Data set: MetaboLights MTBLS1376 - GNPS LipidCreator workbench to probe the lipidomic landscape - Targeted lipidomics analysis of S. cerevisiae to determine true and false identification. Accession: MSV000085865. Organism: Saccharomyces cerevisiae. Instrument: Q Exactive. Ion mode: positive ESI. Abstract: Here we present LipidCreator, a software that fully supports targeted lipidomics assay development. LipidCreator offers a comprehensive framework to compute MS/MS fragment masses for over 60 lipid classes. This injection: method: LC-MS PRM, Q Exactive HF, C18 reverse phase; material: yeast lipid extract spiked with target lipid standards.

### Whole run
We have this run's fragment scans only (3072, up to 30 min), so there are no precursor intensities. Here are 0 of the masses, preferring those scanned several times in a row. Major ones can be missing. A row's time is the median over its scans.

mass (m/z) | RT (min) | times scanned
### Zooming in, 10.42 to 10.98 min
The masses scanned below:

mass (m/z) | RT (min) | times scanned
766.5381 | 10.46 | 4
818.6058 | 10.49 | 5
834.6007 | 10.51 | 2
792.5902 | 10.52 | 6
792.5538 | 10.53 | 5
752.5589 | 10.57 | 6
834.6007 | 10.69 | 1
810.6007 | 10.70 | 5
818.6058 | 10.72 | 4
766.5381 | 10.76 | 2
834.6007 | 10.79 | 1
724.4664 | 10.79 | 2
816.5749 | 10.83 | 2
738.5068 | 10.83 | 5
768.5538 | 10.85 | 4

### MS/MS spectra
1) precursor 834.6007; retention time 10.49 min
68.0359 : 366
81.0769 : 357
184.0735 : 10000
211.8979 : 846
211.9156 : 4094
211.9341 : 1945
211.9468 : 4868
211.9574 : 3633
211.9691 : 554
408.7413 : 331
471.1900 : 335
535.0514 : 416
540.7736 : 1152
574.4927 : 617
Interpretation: Fragments are those of a phosphatidylcholine. Mass fits PC 40:6, C48H84NO8P, as [M+H]+. Only the total of carbons and double bonds is known.

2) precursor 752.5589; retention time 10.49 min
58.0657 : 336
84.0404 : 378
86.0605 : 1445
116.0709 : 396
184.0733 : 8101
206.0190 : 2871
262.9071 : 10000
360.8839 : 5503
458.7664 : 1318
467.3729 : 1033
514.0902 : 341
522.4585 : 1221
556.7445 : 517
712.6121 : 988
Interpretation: Level 4: C43H79NO7P+.
Fragment ions:
- 86.0605: C4H8NO+

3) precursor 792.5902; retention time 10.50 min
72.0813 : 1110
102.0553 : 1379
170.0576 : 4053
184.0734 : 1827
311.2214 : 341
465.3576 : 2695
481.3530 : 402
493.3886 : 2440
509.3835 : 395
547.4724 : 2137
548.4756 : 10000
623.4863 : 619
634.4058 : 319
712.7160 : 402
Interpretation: Tentative composition C46H83NO7P+.

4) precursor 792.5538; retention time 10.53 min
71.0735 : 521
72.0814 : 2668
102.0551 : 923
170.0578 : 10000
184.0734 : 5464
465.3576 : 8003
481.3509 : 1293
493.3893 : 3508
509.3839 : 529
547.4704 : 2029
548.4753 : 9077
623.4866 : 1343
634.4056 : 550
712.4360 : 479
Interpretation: The ion is C45H79NO8P+. Class: Glycerophospholipids.
Fragment ions:
- 493.3893: C30H53O5+
- 465.3576: C28H49O5+
- 170.0578: C4H13NO4P+
- 102.0551: C4H8NO2+
- 72.0814: C4H10N+

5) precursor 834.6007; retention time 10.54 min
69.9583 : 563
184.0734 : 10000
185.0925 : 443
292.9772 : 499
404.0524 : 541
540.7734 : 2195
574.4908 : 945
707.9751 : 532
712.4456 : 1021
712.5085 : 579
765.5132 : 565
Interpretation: Lipid: PC 40:6 (C48H84NO8P, [M+H]+).

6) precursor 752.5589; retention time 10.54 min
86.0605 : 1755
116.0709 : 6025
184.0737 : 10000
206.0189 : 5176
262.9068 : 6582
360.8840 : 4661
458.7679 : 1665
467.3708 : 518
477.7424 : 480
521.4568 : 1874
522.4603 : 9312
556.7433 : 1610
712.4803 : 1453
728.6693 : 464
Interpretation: Precursor ion composition C43H79NO7P+; no structure assigned.
Fragment ions:
- 521.4568: C33H61O4+
- 116.0709: C5H10NO2+
- 86.0605: C4H8NO+

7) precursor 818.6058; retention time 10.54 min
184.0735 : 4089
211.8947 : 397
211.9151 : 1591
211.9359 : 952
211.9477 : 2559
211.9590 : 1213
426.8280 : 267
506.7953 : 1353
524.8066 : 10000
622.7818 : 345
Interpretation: Tentative composition C48H85NO7P+. This scan alone may not settle the call. Much of the strong signal is not assigned to this ion.

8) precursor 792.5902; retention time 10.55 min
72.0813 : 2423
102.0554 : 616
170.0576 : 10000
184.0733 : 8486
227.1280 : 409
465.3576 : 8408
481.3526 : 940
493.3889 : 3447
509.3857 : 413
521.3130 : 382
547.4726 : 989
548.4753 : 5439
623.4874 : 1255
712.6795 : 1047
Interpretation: [M+H]+ of PC O-38:6, C46H82NO7P (rule-based lipid annotation). Only the total of carbons and double bonds is known.
Fragment ions:
- 547.4726: C35H63O4+
- 227.1280: C12H19O4+
- 170.0576: C4H13NO4P+
- 102.0554: C4H8NO2+
- 72.0813: C4H10N+

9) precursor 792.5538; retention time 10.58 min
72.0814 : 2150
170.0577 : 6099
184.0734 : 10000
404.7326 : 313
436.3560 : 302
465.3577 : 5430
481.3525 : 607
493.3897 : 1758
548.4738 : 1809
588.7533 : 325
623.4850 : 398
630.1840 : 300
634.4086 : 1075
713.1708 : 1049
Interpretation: The ion is C45H79NO8P+. Class: Glycerophospholipids.
Fragment ions:
- 493.3897: C30H53O5+
- 465.3577: C28H49O5+
- 170.0577: C4H13NO4P+
- 72.0814: C4H10N+

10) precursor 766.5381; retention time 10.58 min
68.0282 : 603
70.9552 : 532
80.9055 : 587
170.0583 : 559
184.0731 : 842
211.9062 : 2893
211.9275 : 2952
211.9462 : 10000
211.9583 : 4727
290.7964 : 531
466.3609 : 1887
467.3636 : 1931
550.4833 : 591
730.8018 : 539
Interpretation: Tentative composition C43H77NO8P+. Much of the strong signal is not assigned to this ion.

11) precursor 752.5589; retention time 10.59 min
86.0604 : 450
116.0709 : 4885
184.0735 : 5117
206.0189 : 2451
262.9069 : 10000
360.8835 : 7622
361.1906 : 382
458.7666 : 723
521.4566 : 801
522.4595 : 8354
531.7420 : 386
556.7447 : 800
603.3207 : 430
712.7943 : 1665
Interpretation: The ion is best explained as C43H79NO7P+.
Fragment ions:
- 521.4566: C33H61O4+
- 116.0709: C5H10NO2+
- 86.0604: C4H8NO+

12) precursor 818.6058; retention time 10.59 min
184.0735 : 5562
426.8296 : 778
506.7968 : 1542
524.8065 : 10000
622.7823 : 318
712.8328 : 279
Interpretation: Level 3: PC O-40:7 | C48H84NO7P | [M+H]+. Only the total of carbons and double bonds is known.

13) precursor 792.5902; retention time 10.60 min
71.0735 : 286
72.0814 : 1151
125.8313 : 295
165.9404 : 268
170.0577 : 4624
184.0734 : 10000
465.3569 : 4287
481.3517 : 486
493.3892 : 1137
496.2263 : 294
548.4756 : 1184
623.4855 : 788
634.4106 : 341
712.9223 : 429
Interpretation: Level 3: PC O-38:6 | C46H82NO7P | [M+H]+.
Fragment ions:
- 170.0577: C4H13NO4P+
- 72.0814: C4H10N+

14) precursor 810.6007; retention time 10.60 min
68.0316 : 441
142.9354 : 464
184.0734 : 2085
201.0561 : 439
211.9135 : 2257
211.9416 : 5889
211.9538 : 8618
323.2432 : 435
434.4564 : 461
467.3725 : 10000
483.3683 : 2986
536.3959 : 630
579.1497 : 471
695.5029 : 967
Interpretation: C46H85NO8P+; most likely C46H84NO8P as [M+H]+. No structure assigned. Much of the strong signal is not assigned to this ion.

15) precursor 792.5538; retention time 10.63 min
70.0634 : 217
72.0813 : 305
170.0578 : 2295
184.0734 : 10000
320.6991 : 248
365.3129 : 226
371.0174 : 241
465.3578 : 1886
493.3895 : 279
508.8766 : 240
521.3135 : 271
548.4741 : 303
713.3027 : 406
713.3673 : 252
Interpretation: The ion is C45H79NO8P+. Class: Glycerophospholipids.
Fragment ions:
- 465.3578: C28H49O5+
- 170.0578: C4H13NO4P+

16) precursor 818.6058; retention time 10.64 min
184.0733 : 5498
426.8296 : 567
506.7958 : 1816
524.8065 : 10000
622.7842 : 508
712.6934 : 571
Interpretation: [M+H]+ of PC O-40:7, C48H84NO7P (rule-based lipid annotation).

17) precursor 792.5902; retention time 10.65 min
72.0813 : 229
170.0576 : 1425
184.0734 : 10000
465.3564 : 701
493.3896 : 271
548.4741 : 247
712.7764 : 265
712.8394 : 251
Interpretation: [M+H]+ of PC O-38:6, C46H82NO7P (rule-based lipid annotation).
Fragment ions:
- 170.0576: C4H13NO4P+

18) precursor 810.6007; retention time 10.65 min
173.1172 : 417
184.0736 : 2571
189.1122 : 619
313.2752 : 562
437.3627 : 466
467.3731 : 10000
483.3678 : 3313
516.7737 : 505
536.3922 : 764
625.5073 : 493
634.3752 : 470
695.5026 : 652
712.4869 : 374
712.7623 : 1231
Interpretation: C46H85NO8P+; most likely C46H84NO8P as [M+H]+. No structure assigned. Class: Glycerophospholipids.
Fragment ions:
- 695.5026: C40H72O7P+
- 467.3731: C28H51O5+
- 437.3627: C27H49O4+
- 189.1122: C9H17O4+
- 173.1172: C9H17O3+

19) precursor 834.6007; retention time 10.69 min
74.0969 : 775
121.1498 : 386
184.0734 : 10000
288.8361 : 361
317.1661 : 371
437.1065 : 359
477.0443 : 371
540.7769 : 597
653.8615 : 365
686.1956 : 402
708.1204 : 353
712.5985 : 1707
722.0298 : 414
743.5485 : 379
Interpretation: Level 3: PC 40:6 | C48H84NO8P | [M+H]+.
Fragment ions:
- 74.0969: C4H12N+

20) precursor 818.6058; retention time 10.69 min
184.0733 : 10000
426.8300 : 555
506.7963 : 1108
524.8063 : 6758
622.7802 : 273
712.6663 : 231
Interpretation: [M+H]+ of PC O-40:7, C48H84NO7P (rule-based lipid annotation).

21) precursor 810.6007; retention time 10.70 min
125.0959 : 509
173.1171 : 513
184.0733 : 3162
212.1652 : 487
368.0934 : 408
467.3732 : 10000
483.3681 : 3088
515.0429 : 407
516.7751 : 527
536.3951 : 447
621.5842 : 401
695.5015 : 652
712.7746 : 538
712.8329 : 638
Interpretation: C46H85NO8P+; most likely C46H84NO8P as [M+H]+. No structure assigned. Class: Glycerophospholipids.
Fragment ions:
- 695.5015: C40H72O7P+
- 467.3732: C28H51O5+
- 212.1652: C12H22NO2+
- 173.1171: C9H17O3+
- 125.0959: C8H13O+

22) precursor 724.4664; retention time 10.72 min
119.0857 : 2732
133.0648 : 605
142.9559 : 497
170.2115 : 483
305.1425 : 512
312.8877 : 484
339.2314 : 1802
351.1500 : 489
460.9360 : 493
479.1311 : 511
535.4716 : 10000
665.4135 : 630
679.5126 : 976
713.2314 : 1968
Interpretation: Candidate ion formulas, none certain: C36H70NO11S+ 0.53. If C36H70NO11S+: fragments: 535.4716 C34H63O4+, 339.2314 C23H31O2+, 305.1425 C14H25O5S+, 133.0648 C9H9O+, 119.0857 C9H11+.

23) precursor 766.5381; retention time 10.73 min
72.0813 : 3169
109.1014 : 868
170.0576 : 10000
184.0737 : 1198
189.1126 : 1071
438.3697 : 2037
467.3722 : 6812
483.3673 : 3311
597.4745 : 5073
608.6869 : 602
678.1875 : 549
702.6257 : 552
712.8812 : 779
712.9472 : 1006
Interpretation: [M+H]+ of C43H76NO8P; a weak lead is CCC=CCC=CCC=CCC=CCCCCC(=O)OC(COC(=O)CCCCCCCC=CCCCCCCCC)COP(=O)(O)OCCN(C)C or something close to it. Class: Glycerophospholipids.
Fragment ions:
- 467.3722: C28H51O5+
- 189.1126: C9H17O4+
- 170.0576: C4H13NO4P+
- 109.1014: C8H13+
- 72.0813: C4H10N+

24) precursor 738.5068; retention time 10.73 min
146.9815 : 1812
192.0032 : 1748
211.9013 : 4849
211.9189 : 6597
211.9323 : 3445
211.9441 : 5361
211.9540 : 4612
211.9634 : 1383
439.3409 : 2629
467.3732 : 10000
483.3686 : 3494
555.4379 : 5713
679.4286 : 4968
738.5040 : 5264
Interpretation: Unassigned.

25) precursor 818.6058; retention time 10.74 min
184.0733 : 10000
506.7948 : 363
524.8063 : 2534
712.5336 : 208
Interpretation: C48H85NO7P+; most likely C48H84NO7P as [M+H]+. No structure assigned.

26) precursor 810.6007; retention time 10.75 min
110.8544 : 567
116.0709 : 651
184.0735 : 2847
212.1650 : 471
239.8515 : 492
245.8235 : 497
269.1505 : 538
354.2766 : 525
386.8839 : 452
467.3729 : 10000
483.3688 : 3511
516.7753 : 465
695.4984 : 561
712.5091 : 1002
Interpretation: C46H85NO8P+; most likely C46H84NO8P as [M+H]+. No structure assigned. Class: Glycerophospholipids.
Fragment ions:
- 712.5091: C43H71NO5P+
- 467.3729: C28H51O5+
- 354.2766: C17H41NO4P+
- 269.1505: C11H26O5P+
- 212.1650: C12H22NO2+
- 116.0709: C5H10NO2+

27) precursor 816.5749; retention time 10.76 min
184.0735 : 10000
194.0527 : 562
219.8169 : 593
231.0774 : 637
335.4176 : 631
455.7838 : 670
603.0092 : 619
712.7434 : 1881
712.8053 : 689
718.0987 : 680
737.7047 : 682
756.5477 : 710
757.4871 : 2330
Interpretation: A weak lead: PC 36:3;O2, C44H82NO10P, [M+H]+.
Fragment ions:
- 231.0774: C10H16O4P+

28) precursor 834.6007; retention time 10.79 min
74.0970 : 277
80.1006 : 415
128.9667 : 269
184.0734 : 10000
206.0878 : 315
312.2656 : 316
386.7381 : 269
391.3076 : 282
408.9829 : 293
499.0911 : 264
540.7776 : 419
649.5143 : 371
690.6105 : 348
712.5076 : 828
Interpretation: Level 3: PC 40:6 | C48H84NO8P | [M+H]+.

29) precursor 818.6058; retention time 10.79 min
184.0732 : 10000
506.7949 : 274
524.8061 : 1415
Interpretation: C48H85NO7P+; most likely C48H84NO7P as [M+H]+. No structure assigned.

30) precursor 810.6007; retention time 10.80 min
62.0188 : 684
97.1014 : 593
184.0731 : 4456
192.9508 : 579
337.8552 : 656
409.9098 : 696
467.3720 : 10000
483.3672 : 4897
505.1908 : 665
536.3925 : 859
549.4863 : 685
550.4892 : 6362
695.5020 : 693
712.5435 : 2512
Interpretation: Tentative composition C46H85NO8P+.

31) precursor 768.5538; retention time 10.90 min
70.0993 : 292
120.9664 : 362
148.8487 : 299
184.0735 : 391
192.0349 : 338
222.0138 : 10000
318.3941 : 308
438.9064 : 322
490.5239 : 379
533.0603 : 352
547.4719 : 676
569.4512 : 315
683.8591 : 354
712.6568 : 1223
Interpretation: Tentative composition C43H79NO8P+.

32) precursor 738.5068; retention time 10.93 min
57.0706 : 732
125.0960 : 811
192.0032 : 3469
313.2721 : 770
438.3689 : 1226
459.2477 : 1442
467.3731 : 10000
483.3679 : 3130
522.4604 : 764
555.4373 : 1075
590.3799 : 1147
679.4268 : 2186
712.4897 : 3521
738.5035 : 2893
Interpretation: Tentative composition C41H73NO8P+. The call may need more than this one scan.
Fragment ions:
- 738.5035: C41H73NO8P+ precursor
- 555.4373: C29H64O7P+
- 467.3731: C28H51O5+
- 125.0960: C8H13O+
- 57.0706: C4H9+

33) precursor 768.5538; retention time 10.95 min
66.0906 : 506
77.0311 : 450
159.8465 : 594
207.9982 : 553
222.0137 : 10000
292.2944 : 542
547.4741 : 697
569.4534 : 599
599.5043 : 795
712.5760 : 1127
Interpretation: Tentative composition C43H79NO8P+.

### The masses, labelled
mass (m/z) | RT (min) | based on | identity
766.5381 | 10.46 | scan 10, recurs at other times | tentatively C43H77NO8P+ (the spectrum may be mixed) (perhaps background, or a peak's tail)
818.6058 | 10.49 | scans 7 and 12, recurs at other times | PC O-40:7, C48H84NO7P [M+H]+ (perhaps background, or a peak's tail)
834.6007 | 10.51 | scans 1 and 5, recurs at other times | PC 40:6, C48H84NO8P [M+H]+ (perhaps background, or a peak's tail)
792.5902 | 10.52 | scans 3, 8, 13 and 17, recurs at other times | PC O-38:6, C46H82NO7P [M+H]+ (perhaps background, or a peak's tail)
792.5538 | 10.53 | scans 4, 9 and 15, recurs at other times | C45H79NO8P+ (perhaps background, or a peak's tail)
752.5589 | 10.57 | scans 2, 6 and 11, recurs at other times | C43H79NO7P+ (perhaps background, or a peak's tail)
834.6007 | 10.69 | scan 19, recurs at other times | PC 40:6, C48H84NO8P [M+H]+ (perhaps background, or a peak's tail)
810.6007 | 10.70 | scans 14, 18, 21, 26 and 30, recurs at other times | probably C46H84NO8P [M+H]+ (the spectrum may be mixed) (perhaps background, or a peak's tail)
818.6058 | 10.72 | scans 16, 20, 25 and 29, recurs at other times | PC O-40:7, C48H84NO7P [M+H]+ (perhaps background, or a peak's tail)
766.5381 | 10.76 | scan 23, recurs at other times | tentatively CCC=CCC=CCC=CCC=CCCCCC(=O)OC(COC(=O)CCCCCCCC=CCCCCCCCC)COP(=O)(O)OCCN(C)C or an isomer, C43H76NO8P [M+H]+ (perhaps background, or a peak's tail)
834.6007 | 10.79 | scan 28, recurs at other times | PC 40:6, C48H84NO8P [M+H]+ (perhaps background, or a peak's tail)
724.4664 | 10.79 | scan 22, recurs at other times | no label (perhaps background, or a peak's tail)
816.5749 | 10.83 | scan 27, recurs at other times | tentatively PC 36:3;O2, C44H82NO10P [M+H]+ (perhaps background, or a peak's tail)
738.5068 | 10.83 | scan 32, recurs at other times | tentatively C41H73NO8P+ (perhaps background, or a peak's tail)
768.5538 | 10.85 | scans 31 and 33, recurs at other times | tentatively C43H79NO8P+ (perhaps background, or a peak's tail)